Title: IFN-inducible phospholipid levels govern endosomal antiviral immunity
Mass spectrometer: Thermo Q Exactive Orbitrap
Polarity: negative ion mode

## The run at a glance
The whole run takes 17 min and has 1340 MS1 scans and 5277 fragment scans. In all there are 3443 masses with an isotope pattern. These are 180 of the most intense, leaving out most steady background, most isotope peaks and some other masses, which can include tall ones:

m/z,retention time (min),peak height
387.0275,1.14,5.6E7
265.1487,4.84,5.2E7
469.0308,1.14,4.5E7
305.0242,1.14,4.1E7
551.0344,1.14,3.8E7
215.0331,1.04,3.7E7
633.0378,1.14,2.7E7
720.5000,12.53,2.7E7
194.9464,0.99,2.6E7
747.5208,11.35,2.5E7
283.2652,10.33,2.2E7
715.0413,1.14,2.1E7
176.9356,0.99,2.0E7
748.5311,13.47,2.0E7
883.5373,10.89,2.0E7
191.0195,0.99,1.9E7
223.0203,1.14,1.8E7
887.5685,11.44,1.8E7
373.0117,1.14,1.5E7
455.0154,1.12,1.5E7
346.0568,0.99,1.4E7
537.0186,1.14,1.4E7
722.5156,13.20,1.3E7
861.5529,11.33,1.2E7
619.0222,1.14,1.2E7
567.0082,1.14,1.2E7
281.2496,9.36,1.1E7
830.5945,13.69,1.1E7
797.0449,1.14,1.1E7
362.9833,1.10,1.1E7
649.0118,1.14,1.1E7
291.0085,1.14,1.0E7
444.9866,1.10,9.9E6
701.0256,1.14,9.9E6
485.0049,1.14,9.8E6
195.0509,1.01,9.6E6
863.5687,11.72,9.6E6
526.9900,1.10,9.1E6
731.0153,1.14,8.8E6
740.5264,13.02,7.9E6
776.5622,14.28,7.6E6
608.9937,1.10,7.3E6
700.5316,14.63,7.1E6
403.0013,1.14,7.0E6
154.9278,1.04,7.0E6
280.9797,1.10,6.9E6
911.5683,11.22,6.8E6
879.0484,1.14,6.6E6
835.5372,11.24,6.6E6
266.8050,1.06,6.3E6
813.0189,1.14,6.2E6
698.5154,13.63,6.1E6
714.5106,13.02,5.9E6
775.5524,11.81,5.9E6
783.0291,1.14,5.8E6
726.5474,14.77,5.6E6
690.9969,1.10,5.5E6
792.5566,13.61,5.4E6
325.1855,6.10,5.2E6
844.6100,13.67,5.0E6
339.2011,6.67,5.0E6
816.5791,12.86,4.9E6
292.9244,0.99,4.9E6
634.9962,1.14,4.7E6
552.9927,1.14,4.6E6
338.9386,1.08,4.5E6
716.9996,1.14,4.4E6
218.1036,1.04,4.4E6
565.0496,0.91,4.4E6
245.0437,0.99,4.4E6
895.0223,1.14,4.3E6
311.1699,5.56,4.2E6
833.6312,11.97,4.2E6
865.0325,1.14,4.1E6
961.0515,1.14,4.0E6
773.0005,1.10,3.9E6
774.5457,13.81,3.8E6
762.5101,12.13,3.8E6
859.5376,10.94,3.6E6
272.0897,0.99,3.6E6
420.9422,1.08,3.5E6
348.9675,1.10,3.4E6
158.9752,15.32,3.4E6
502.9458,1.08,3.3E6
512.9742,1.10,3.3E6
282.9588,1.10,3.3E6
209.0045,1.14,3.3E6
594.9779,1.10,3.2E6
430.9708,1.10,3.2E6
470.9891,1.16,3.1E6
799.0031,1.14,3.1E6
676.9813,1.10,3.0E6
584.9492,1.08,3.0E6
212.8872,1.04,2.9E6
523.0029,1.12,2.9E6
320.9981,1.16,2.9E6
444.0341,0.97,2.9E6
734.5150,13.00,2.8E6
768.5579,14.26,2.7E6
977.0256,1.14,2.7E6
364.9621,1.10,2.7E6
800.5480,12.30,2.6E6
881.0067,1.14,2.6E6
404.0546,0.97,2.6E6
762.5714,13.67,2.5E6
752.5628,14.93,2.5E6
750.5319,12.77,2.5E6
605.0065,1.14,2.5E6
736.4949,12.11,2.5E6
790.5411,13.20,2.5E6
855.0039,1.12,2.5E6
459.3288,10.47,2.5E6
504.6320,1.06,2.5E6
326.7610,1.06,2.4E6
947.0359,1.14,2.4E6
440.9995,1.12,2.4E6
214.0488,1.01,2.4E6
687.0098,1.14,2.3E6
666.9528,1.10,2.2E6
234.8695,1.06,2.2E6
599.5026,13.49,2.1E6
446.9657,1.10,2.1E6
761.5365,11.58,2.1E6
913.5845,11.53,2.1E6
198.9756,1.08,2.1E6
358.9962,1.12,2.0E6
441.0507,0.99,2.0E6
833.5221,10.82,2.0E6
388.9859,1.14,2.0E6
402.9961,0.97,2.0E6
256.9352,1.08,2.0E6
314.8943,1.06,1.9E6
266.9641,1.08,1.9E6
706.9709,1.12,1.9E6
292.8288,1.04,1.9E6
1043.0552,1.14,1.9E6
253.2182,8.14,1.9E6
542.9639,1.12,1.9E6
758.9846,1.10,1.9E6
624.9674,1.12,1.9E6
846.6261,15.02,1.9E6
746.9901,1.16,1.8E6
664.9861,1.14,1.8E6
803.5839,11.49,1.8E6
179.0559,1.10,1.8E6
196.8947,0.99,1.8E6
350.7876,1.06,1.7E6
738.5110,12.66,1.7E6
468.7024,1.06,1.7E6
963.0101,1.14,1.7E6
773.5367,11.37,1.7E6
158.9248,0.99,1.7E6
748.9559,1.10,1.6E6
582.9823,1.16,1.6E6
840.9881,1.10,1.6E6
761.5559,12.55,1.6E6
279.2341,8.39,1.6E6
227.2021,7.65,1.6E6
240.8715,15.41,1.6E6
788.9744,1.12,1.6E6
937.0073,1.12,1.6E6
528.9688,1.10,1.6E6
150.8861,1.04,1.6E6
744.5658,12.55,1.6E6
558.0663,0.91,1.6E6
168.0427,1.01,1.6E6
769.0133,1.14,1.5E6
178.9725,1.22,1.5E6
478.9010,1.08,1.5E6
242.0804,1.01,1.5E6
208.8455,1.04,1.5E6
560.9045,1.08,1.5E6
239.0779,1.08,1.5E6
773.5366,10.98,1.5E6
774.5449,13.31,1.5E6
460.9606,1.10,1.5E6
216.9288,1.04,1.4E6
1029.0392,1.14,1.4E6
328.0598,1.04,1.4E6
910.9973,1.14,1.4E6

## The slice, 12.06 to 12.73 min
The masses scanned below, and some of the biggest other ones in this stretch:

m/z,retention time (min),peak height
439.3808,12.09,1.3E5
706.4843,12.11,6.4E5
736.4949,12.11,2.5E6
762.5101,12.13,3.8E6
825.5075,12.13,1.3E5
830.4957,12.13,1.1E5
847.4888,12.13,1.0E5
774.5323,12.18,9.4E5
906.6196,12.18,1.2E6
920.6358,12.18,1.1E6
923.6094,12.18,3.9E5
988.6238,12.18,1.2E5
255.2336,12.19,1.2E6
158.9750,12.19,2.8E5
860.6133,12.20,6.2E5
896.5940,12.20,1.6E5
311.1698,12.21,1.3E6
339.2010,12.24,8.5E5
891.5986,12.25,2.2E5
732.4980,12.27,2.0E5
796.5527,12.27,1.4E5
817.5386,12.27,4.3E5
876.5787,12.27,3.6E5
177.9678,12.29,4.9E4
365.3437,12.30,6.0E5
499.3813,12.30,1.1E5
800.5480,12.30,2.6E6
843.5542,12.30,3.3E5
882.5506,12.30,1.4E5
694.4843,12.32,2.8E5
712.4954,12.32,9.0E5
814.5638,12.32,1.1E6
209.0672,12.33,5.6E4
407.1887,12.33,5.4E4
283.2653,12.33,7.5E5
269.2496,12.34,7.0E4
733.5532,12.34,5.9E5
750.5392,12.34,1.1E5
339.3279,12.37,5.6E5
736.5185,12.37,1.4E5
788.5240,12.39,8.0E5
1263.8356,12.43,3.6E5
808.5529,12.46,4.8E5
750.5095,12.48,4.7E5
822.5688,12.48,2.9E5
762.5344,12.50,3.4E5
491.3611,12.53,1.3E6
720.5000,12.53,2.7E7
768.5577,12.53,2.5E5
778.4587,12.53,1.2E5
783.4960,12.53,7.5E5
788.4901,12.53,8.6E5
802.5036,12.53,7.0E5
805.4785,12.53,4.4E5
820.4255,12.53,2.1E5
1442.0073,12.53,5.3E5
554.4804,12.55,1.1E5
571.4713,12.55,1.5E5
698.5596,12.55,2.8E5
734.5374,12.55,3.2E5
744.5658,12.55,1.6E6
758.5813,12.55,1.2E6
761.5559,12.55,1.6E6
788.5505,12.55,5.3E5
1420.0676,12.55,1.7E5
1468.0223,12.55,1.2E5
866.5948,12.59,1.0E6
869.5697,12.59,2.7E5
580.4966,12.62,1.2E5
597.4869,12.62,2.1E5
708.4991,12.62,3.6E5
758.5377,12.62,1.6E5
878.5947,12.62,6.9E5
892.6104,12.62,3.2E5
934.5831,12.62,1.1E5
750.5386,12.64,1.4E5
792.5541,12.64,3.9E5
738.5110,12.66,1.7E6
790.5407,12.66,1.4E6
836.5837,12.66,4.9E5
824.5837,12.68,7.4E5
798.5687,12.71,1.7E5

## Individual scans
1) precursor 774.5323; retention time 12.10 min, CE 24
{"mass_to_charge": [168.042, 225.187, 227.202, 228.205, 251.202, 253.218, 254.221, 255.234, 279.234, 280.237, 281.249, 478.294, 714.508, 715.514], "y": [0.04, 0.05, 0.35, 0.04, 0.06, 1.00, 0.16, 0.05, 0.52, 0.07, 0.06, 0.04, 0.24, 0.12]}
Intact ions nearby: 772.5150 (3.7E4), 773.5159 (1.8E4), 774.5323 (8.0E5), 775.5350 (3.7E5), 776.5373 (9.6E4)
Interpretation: [M+HCOO]- of PC 32:2, C40H76NO8P (rule-based lipid annotation). Only the total of carbons and double bonds is known.
Peak assignments: m/z 225.187 C14H25O2-; m/z 227.202 C14H27O2-; m/z 251.202 C16H27O2-; m/z 253.218 C16H29O2-; m/z 255.234 C16H31O2-; m/z 279.234 C18H31O2-; m/z 281.249 C18H33O2-; m/z 714.508 C39H73NO8P-

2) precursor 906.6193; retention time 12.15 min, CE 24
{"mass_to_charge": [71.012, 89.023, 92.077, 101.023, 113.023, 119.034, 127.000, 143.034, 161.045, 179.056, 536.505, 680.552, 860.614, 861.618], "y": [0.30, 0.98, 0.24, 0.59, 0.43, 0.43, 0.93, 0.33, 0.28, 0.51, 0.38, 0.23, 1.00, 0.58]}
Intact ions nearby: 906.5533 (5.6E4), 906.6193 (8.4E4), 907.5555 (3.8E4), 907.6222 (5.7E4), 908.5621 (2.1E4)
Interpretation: Tentative composition C47H88NO15-. Another ion of the same compound would help confirm this.

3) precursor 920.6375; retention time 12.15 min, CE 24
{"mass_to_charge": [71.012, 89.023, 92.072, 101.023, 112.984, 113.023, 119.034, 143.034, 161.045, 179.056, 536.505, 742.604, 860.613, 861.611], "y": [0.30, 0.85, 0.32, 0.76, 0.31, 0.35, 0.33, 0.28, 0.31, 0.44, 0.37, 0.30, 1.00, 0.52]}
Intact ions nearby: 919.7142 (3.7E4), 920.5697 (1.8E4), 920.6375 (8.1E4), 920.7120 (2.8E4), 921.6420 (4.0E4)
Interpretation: C48H90NO15-; most likely C46H87NO13 as [M+CH3COO]-. No structure assigned.

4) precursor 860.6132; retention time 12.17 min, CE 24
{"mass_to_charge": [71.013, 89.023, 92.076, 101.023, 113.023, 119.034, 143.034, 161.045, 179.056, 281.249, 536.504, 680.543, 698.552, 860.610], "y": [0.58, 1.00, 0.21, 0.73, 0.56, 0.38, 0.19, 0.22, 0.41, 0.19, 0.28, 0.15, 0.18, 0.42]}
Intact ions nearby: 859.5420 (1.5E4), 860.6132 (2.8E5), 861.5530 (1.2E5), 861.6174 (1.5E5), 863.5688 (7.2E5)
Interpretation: Elutes with scan 3, and the two masses fit one molecule, C46H87NO13, as [M+CH3COO]- there and [M-H]- here. So this ion is probably C46H86NO13-.

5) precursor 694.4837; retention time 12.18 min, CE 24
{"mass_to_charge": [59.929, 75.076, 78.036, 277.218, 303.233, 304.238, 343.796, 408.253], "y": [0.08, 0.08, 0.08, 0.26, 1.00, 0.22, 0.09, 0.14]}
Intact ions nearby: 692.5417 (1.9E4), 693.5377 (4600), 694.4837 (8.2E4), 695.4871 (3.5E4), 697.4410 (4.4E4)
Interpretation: C39H69NO7P-; most likely C39H70NO7P as [M-H]-. No structure assigned. Estimated probability 0.89. Likely class: Glycerophospholipids.
Peak assignments: m/z 277.218 C18H29O2-; m/z 303.233 C20H31O2-; m/z 408.253 C19H39NO6P-

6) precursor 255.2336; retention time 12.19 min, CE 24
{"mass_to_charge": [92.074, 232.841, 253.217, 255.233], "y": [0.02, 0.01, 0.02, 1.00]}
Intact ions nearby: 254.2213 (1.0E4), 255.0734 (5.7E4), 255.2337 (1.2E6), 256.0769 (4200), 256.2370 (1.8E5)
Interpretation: Tentative composition C16H31O2-. Possibly formed in the source.

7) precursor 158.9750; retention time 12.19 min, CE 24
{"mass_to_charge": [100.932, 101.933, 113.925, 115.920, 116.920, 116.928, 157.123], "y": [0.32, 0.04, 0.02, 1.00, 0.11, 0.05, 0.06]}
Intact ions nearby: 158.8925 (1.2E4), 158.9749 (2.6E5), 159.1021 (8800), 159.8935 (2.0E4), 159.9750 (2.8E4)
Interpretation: Reads as inorganic or metal-containing ion. Estimated probability 0.80.

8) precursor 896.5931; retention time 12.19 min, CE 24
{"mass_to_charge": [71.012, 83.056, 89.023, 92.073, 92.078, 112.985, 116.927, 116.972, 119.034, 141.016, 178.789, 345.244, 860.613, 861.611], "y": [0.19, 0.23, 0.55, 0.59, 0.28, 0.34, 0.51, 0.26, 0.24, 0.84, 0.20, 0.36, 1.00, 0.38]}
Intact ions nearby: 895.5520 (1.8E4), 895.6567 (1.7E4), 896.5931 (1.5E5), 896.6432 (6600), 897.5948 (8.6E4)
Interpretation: Appears at about the same time as scan 3, and the two masses fit one molecule, C46H87NO13, as [M+CH3COO]- there and [M+Cl]- here. That would make the ion C46H87ClNO13-.

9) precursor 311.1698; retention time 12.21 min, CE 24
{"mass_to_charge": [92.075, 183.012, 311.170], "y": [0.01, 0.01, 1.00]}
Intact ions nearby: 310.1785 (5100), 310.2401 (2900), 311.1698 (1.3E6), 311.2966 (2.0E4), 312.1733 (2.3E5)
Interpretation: C17H27O3S-; most likely C17H28O3S as [M-H]-. No structure assigned. This scan alone may not settle the call. Estimated probability 0.91.
Peak assignments: m/z 183.012 C8H7O3S-; m/z 311.170 precursor

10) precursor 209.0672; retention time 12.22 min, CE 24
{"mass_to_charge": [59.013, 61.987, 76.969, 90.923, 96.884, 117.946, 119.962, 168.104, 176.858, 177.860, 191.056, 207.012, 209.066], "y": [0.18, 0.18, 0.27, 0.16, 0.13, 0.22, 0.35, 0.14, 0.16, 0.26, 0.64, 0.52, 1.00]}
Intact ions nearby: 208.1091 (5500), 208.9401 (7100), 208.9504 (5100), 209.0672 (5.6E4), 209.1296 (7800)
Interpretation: Precursor loses H2O to 191.056.

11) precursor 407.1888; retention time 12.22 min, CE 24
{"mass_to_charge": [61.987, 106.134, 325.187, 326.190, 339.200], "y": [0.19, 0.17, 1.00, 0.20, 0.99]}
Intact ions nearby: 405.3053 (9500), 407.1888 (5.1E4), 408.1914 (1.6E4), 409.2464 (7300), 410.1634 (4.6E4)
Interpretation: Tentative composition C20H32NaO5S-. Another ion of the same compound would help confirm this.

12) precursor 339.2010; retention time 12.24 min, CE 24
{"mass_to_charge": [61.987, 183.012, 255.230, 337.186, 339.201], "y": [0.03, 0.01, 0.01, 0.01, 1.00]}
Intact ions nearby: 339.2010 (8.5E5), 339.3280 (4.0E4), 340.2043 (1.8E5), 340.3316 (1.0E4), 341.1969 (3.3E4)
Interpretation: Tentative composition C19H31O3S-.

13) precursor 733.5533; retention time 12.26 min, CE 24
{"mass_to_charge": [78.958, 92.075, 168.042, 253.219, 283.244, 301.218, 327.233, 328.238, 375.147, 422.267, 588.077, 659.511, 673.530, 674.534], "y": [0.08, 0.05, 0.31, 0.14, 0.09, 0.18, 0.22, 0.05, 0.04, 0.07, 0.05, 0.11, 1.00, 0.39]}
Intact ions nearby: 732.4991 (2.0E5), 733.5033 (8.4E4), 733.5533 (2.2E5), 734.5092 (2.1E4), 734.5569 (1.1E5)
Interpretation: Fragments are those of a sphingomyelin. Mass fits SM 33:1;O2, C38H77N2O6P, as [M+HCOO]-. Sum composition; the individual chains are not resolved.
Peak assignments: m/z 168.042 C8H8O4-•; m/z 253.219 C16H29O2-; m/z 283.244 C21H31-; m/z 301.218 C20H29O2-; m/z 327.233 C22H31O2-; m/z 673.530 C37H74N2O6P-

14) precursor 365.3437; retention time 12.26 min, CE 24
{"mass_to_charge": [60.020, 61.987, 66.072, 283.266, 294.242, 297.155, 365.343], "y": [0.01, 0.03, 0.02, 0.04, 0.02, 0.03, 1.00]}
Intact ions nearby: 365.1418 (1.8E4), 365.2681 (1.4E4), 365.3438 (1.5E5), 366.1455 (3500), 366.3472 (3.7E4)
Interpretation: The ion is C24H45O2-. Possibly formed in the source.

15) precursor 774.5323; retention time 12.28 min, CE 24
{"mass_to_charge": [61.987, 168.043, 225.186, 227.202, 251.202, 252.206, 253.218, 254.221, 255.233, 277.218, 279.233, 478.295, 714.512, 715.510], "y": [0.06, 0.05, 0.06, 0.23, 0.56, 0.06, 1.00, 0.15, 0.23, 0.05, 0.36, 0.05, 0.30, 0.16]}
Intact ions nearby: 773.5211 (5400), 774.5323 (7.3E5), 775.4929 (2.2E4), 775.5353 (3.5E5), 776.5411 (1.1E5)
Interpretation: [M+HCOO]- of PC 16:1_16:1, C40H76NO8P (rule-based lipid annotation). Chain lengths come from the fragments; sn-positions and double-bond positions are open.
Peak assignments: m/z 168.043 C4H11NO4P-; m/z 225.186 C14H25O2-; m/z 227.202 C14H27O2-; m/z 251.202 C16H27O2-; m/z 253.218 C16H29O2-; m/z 255.233 C16H31O2-; m/z 277.218 C18H29O2-; m/z 279.233 C18H31O2-; m/z 478.295 C23H45NO7P-

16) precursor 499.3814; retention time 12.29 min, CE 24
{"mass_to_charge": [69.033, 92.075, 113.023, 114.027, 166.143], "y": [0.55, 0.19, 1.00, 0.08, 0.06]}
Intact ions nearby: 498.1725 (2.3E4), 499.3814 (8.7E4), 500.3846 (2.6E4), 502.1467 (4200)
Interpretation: C32H51O4-; most likely C32H52O4 as [M-H]-. No structure assigned.

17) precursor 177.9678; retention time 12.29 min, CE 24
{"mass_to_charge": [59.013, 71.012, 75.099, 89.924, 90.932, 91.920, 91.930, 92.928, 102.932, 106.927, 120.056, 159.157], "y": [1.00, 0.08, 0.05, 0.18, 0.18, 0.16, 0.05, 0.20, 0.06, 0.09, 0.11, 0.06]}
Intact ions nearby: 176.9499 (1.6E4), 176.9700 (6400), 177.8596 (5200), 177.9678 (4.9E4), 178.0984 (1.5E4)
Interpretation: Reads as inorganic or metal-containing ion. Estimated probability 0.80.

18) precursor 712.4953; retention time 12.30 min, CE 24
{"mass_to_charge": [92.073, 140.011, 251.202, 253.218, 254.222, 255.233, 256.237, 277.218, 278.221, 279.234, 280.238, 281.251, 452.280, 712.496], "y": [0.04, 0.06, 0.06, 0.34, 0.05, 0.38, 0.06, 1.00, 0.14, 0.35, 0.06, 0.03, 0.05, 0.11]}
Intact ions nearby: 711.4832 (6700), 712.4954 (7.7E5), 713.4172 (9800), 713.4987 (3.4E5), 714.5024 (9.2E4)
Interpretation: Level 3: PE 34:3 | C39H72NO8P | [M-H]-.
Peak assignments: m/z 251.202 C16H27O2-; m/z 253.218 C16H29O2-; m/z 255.233 C16H31O2-; m/z 277.218 C18H29O2-; m/z 279.234 C18H31O2-; m/z 452.280 C21H43NO7P-; m/z 712.496 precursor

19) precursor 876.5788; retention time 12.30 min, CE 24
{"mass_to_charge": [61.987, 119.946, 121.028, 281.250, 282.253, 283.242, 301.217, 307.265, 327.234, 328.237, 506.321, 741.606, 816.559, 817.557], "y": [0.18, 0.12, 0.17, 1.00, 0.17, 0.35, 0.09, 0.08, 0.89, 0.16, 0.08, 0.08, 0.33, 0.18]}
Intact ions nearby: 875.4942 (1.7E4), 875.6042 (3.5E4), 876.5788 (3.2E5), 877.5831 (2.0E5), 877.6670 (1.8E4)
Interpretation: Level 3: PC 18:1_22:6 | C48H82NO8P | [M+HCOO]-.
Peak assignments: m/z 281.250 C18H33O2-; m/z 301.217 C20H29O2-; m/z 307.265 C20H35O2-; m/z 327.234 C22H31O2-; m/z 741.606 C47H81O6-; m/z 816.559 C47H79NO8P-

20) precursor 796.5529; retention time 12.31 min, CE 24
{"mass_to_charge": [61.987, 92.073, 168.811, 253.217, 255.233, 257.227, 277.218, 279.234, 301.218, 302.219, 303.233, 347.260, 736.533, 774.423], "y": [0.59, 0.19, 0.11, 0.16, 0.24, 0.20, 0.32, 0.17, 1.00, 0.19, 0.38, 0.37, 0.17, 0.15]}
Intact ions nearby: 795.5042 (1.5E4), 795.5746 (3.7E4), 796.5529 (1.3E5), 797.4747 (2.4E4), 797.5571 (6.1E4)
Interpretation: Tentative composition C44H79NO9P-. Estimated probability 0.55.
Peak assignments: m/z 255.233 C16H31O2-; m/z 257.227 C19H29-; m/z 277.218 C18H29O2-; m/z 279.234 C18H31O2-; m/z 301.218 C20H29O2-; m/z 303.233 C20H31O2-; m/z 347.260 C22H35O3-

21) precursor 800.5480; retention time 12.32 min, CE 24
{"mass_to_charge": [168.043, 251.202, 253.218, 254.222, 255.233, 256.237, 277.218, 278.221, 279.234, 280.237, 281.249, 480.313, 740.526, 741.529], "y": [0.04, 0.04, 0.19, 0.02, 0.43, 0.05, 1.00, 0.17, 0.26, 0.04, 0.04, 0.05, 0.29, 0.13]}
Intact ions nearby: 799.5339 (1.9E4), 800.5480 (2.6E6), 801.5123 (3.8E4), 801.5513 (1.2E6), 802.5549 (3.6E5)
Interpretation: Fragments are those of a phosphatidylcholine. Mass fits PC 34:3, C42H78NO8P, as [M+HCOO]-. Sum composition; the individual chains are not resolved.
Peak assignments: m/z 168.043 C4H11NO4P-; m/z 251.202 C16H27O2-; m/z 253.218 C16H29O2-; m/z 255.233 C16H31O2-; m/z 277.218 C18H29O2-; m/z 279.234 C18H31O2-; m/z 281.249 C18H33O2-; m/z 740.526 C41H75NO8P-

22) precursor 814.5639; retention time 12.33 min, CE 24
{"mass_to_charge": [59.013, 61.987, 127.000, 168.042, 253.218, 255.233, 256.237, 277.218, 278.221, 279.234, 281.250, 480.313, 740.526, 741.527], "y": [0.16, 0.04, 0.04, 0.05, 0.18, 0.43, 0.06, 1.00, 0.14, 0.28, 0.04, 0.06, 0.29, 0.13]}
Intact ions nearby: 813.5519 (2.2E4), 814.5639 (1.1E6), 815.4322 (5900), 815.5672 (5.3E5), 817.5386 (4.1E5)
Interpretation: [M+CH3COO]- of PC 34:3, C42H78NO8P (rule-based lipid annotation). Only the total of carbons and double bonds is known.
Peak assignments: m/z 253.218 C16H29O2-; m/z 255.233 C16H31O2-; m/z 277.218 C18H29O2-; m/z 279.234 C18H31O2-; m/z 740.526 C41H75NO8P-

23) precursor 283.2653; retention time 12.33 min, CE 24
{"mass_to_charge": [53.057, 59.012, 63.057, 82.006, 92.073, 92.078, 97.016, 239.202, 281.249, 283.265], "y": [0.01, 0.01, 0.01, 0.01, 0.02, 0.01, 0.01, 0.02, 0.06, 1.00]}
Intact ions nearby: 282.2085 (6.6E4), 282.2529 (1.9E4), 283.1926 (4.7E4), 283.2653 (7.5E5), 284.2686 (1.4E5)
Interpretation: The ion is C18H35O2-. Possibly formed in the source.

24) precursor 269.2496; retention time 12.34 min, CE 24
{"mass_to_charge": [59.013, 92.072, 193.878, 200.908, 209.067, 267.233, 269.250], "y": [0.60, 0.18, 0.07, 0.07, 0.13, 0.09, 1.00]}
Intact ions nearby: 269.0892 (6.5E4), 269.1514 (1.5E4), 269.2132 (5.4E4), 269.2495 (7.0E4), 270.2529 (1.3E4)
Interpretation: The ion is C17H33O2-. Possibly formed in the source. The spectrum may be mixed.

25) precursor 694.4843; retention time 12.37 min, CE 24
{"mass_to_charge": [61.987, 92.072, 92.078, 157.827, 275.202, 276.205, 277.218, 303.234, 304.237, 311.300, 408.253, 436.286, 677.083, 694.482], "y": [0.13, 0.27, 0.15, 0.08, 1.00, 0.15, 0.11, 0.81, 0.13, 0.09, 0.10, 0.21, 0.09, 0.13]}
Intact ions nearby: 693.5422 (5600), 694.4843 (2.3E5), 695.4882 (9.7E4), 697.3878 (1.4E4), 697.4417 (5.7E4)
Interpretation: The ion is C39H69NO7P-. Estimated probability 0.99.
Peak assignments: m/z 92.072 C3H10NO2-; m/z 275.202 C18H27O2-; m/z 277.218 C18H29O2-; m/z 303.234 C20H31O2-; m/z 408.253 C19H39NO6P-; m/z 694.482 precursor

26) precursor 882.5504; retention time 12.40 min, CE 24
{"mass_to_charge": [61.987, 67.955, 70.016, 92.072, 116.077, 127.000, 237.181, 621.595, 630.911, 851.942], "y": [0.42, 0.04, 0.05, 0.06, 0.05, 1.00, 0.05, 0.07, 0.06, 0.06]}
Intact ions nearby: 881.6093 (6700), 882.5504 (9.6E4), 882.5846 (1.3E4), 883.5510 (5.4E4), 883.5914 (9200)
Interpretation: Tentative composition C45H82NNaO12P-. Another ion of the same compound would help confirm this.

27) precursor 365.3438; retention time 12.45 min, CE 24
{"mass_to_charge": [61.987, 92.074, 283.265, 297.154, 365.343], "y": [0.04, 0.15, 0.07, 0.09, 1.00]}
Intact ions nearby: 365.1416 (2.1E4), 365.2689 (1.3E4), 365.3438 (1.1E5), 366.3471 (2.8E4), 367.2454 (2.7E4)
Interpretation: The ion is C24H45O2-.

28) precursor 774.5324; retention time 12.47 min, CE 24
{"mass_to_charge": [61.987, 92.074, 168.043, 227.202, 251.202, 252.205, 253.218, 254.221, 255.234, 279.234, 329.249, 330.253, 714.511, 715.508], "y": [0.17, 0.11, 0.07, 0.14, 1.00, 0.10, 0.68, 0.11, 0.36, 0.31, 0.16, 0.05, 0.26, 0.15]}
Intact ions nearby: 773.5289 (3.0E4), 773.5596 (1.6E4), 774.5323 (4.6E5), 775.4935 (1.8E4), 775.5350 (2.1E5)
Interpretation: Level 3: PC 32:2 | C40H76NO8P | [M+HCOO]-.
Peak assignments: m/z 168.043 C4H11NO4P-; m/z 227.202 C14H27O2-; m/z 251.202 C16H27O2-; m/z 253.218 C16H29O2-; m/z 255.234 C16H31O2-; m/z 279.234 C18H31O2-; m/z 329.249 C22H33O2-; m/z 714.511 C39H73NO8P-

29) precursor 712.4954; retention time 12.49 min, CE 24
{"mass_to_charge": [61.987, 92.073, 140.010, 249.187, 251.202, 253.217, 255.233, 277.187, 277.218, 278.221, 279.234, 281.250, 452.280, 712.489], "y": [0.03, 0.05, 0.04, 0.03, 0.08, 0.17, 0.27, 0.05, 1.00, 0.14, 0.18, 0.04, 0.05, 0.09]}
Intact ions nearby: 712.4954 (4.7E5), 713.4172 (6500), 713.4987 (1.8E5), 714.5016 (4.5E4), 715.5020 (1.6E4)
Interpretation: Lipid: PE 34:3 (C39H72NO8P, [M-H]-).
Peak assignments: m/z 92.073 C3H10NO2-; m/z 251.202 C16H27O2-; m/z 253.217 C16H29O2-; m/z 255.233 C16H31O2-; m/z 277.218 C18H29O2-; m/z 279.234 C18H31O2-; m/z 452.280 C21H43NO7P-; m/z 712.489 precursor

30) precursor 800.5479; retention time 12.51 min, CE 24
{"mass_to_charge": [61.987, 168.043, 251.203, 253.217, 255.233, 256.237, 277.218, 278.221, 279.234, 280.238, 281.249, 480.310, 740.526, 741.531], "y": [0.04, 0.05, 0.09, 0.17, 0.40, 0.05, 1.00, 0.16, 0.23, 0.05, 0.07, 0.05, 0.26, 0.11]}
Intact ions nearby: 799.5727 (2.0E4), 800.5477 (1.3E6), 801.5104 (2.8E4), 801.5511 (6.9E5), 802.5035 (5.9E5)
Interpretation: Elutes with scan 22, and the two masses fit one molecule, C42H78NO8P, as [M+CH3COO]- there and [M+HCOO]- here. [M+HCOO]- of PC 34:3, C42H78NO8P (rule-based lipid annotation).
Peak assignments: m/z 168.043 C4H11NO4P-; m/z 251.203 C16H27O2-; m/z 253.217 C16H29O2-; m/z 255.233 C16H31O2-; m/z 277.218 C18H29O2-; m/z 279.234 C18H31O2-; m/z 281.249 C18H33O2-; m/z 480.310 C23H47NO7P-; m/z 740.526 C41H75NO8P-

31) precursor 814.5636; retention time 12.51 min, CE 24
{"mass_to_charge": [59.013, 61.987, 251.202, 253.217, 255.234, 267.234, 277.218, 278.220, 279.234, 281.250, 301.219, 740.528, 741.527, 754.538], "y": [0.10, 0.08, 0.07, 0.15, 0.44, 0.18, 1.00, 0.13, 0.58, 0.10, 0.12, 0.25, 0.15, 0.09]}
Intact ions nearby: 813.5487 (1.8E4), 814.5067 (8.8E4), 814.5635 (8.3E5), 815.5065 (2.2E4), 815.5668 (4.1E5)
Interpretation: The ion is C44H81NO10P-. Estimated probability 0.98. Likely class: Glycerophospholipids.
Peak assignments: m/z 251.202 C16H27O2-; m/z 253.217 C16H29O2-; m/z 255.234 C16H31O2-; m/z 267.234 C17H31O2-; m/z 277.218 C18H29O2-; m/z 279.234 C18H31O2-; m/z 281.250 C18H33O2-

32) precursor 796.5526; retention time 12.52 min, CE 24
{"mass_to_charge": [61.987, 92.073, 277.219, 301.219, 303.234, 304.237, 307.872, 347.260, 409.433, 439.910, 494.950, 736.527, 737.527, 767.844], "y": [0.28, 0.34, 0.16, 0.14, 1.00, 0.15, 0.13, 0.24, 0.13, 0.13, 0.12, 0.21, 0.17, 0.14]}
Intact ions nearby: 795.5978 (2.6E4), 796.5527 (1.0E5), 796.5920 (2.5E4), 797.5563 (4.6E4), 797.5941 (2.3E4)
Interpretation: Tentative composition C44H79NO9P-.

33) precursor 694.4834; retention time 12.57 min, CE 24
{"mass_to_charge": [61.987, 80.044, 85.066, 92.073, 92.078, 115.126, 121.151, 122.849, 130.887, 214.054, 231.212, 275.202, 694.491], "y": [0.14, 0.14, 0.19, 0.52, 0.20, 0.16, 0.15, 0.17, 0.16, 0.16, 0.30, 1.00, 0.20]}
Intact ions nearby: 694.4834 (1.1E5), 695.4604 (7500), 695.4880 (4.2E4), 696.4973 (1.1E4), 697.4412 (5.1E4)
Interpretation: The ion is C39H69NO7P-. This scan alone may not settle the call.

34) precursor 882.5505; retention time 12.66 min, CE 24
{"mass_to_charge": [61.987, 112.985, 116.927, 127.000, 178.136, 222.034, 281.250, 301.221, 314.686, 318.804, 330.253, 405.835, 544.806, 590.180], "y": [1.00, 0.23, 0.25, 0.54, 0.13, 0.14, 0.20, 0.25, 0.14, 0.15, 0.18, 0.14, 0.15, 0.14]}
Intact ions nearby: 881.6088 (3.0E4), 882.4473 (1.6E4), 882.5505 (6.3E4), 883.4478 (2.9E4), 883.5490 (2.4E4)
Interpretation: Tentative composition C45H82NNaO12P-. Another ion of the same compound would help confirm this.

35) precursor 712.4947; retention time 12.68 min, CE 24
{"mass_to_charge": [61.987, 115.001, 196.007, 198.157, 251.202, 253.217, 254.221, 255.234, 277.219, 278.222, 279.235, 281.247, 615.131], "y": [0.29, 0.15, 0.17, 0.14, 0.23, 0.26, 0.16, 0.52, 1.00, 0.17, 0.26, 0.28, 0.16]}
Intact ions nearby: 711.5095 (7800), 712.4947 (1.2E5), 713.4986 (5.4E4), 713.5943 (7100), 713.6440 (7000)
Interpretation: The ion is C39H71NO8P-. Estimated probability 1.00. Likely class: Glycerophospholipids.
Peak assignments: m/z 251.202 C16H27O2-; m/z 253.217 C16H29O2-; m/z 255.234 C16H31O2-; m/z 277.219 C18H29O2-

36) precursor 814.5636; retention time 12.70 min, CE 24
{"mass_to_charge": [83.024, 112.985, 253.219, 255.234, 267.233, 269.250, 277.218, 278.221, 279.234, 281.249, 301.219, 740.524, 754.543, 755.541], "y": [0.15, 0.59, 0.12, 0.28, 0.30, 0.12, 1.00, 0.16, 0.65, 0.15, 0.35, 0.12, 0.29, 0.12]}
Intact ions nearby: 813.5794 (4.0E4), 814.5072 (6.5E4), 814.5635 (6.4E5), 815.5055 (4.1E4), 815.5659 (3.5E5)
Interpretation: The ion is C44H81NO10P-. Estimated probability 0.98.
Peak assignments: m/z 253.219 C16H29O2-; m/z 255.234 C16H31O2-; m/z 267.233 C17H31O2-; m/z 269.250 C17H33O2-; m/z 277.218 C18H29O2-; m/z 279.234 C18H31O2-; m/z 281.249 C18H33O2-; m/z 301.219 C20H29O2-; m/z 740.524 C41H75NO8P-

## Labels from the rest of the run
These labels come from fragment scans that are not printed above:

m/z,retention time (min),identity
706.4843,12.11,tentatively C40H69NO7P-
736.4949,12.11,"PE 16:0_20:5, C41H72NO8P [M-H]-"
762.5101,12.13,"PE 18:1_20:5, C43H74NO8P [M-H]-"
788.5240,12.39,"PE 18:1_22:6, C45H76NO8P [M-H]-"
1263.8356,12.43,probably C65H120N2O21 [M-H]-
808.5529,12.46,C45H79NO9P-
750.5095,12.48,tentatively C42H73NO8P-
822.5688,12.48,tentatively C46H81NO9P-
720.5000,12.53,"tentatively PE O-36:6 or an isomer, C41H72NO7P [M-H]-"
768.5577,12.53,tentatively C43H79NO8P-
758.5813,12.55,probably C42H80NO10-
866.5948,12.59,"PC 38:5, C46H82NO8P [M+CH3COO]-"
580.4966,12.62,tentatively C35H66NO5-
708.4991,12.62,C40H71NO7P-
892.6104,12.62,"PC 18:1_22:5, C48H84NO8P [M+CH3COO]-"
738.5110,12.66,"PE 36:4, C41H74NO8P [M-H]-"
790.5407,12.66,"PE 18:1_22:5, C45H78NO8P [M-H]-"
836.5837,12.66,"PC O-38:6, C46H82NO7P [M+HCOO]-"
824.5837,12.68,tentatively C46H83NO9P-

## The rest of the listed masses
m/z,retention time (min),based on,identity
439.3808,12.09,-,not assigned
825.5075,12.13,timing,probably [M+NO3]- of the molecule that gives 762.5101 (PE 18:1_20:5)
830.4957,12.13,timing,probably [M-H+HCOONa]- of the molecule that gives 762.5101 (PE 18:1_20:5)
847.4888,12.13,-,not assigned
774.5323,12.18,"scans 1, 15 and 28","PC 32:2, C40H76NO8P [M+HCOO]-"
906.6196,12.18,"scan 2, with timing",probably [M+HCOO]- of the molecule that gives 920.6358 (C46H87NO13)
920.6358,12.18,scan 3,probably C46H87NO13 [M+CH3COO]-
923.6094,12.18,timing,probably [M+NO3]- of the molecule that gives 920.6358 (C46H87NO13)
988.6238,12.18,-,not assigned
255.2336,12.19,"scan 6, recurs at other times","tentatively C16H31O2- (perhaps background, or a peak's tail)"
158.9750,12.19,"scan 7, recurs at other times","probably an inorganic or metal-containing ion (perhaps background, or a peak's tail)"
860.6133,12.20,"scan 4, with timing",probably [M-H]- of the molecule that gives 920.6358 (C46H87NO13)
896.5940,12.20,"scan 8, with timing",probably [M+Cl]- of the molecule that gives 920.6358 (C46H87NO13)
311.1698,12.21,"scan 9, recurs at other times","probably C17H28O3S [M-H]- (perhaps background, or a peak's tail)"
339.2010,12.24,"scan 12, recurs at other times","tentatively C19H31O3S- (perhaps background, or a peak's tail)"
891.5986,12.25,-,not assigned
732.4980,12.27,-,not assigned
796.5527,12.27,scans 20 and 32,tentatively C44H79NO9P-
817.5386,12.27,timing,probably [M+NO3]- of the molecule that gives 800.5480 (PC 34:3)
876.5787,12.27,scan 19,"PC 18:1_22:6, C48H82NO8P [M+HCOO]-"
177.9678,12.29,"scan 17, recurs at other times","probably an inorganic or metal-containing ion (perhaps background, or a peak's tail)"
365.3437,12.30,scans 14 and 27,probably C24H45O2-
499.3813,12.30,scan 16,probably C32H52O4 [M-H]-
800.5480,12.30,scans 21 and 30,"PC 34:3, C42H78NO8P [M+HCOO]-"
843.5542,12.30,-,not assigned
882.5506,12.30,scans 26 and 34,tentatively C45H82NNaO12P-
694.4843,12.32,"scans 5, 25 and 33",probably C39H70NO7P [M-H]-
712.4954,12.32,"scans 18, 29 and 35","PE 34:3, C39H72NO8P [M-H]-"
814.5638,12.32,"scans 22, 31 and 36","PC 34:3, C42H78NO8P [M+CH3COO]-"
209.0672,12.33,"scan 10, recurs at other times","not assigned (perhaps background, or a peak's tail)"
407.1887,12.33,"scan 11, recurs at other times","tentatively C20H32NaO5S- (perhaps background, or a peak's tail)"
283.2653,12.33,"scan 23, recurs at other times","probably C18H35O2- (perhaps background, or a peak's tail)"
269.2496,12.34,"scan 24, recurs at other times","probably C17H33O2- (the spectrum may be mixed) (perhaps background, or a peak's tail)"
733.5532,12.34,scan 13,"SM 33:1;O2, C38H77N2O6P [M+HCOO]-"
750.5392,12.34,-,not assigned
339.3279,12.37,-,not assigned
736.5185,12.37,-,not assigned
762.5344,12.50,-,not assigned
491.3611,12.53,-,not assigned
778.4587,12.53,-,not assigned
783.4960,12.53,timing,probably [M+NO3]- of the molecule that gives 720.5000 (tentatively PE O-36:6 or an isomer)
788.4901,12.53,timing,probably [M-H+HCOONa]- of the molecule that gives 720.5000 (tentatively PE O-36:6 or an isomer)
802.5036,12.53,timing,probably [M-H+CH3COONa]- of the molecule that gives 720.5000 (tentatively PE O-36:6 or an isomer)
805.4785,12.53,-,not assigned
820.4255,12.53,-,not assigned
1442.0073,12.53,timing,probably [2M-H]- of the molecule that gives 720.5000 (tentatively PE O-36:6 or an isomer)
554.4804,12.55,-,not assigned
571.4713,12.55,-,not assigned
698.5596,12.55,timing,probably [M-H]- of the molecule that gives 758.5813 (C40H77NO8)
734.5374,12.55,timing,probably [M+Cl]- of the molecule that gives 758.5813 (C40H77NO8)
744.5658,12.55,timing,probably [M+HCOO]- of the molecule that gives 758.5813 (C40H77NO8)
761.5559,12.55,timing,probably [M+NO3]- of the molecule that gives 758.5813 (C40H77NO8)
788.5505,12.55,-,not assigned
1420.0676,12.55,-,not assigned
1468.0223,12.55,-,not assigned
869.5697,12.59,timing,probably [M+NO3]- of the molecule that gives 866.5948 (PC 38:5)
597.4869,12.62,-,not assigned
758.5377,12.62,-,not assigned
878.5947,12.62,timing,probably [M+HCOO]- of the molecule that gives 892.6104 (PC 18:1_22:5)
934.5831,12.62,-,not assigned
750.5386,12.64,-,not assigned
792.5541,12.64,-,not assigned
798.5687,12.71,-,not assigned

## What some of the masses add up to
- At 12.13 min, 3 masses probably come from one molecule, PE 18:1_20:5 (C43H74NO8P): 762.5101 [M-H]-, 825.5075 [M+NO3]- and 830.4957 [M-H+HCOONa]-.
- At 12.18 min, 5 masses probably come from one molecule, C46H87NO13: 920.6358 [M+CH3COO]-, 860.6133 [M-H]-, 906.6196 [M+HCOO]-, 896.5940 [M+Cl]- and 923.6094 [M+NO3]-.
- At 12.30 min, 2 masses probably come from one molecule, PC 34:3 (C42H78NO8P): 800.5480 [M+HCOO]- and 817.5386 [M+NO3]-.
- At 12.53 min, 5 masses probably come from one molecule, tentatively PE O-36:6 or an isomer (C41H72NO7P): 720.5000 [M-H]-, 783.4960 [M+NO3]-, 788.4901 [M-H+HCOONa]-, 802.5036 [M-H+CH3COONa]- and 1442.0073 [2M-H]-.
- At 12.55 min, 5 masses probably come from one molecule, C40H77NO8: 758.5813 [M+CH3COO]-, 698.5596 [M-H]-, 744.5658 [M+HCOO]-, 734.5374 [M+Cl]- and 761.5559 [M+NO3]-.
- At 12.59 min, 2 masses probably come from one molecule, PC 38:5 (C46H82NO8P): 866.5948 [M+CH3COO]- and 869.5697 [M+NO3]-.
- At 12.62 min, 2 masses probably come from one molecule, PC 18:1_22:5 (C48H84NO8P): 892.6104 [M+CH3COO]- and 878.5947 [M+HCOO]-.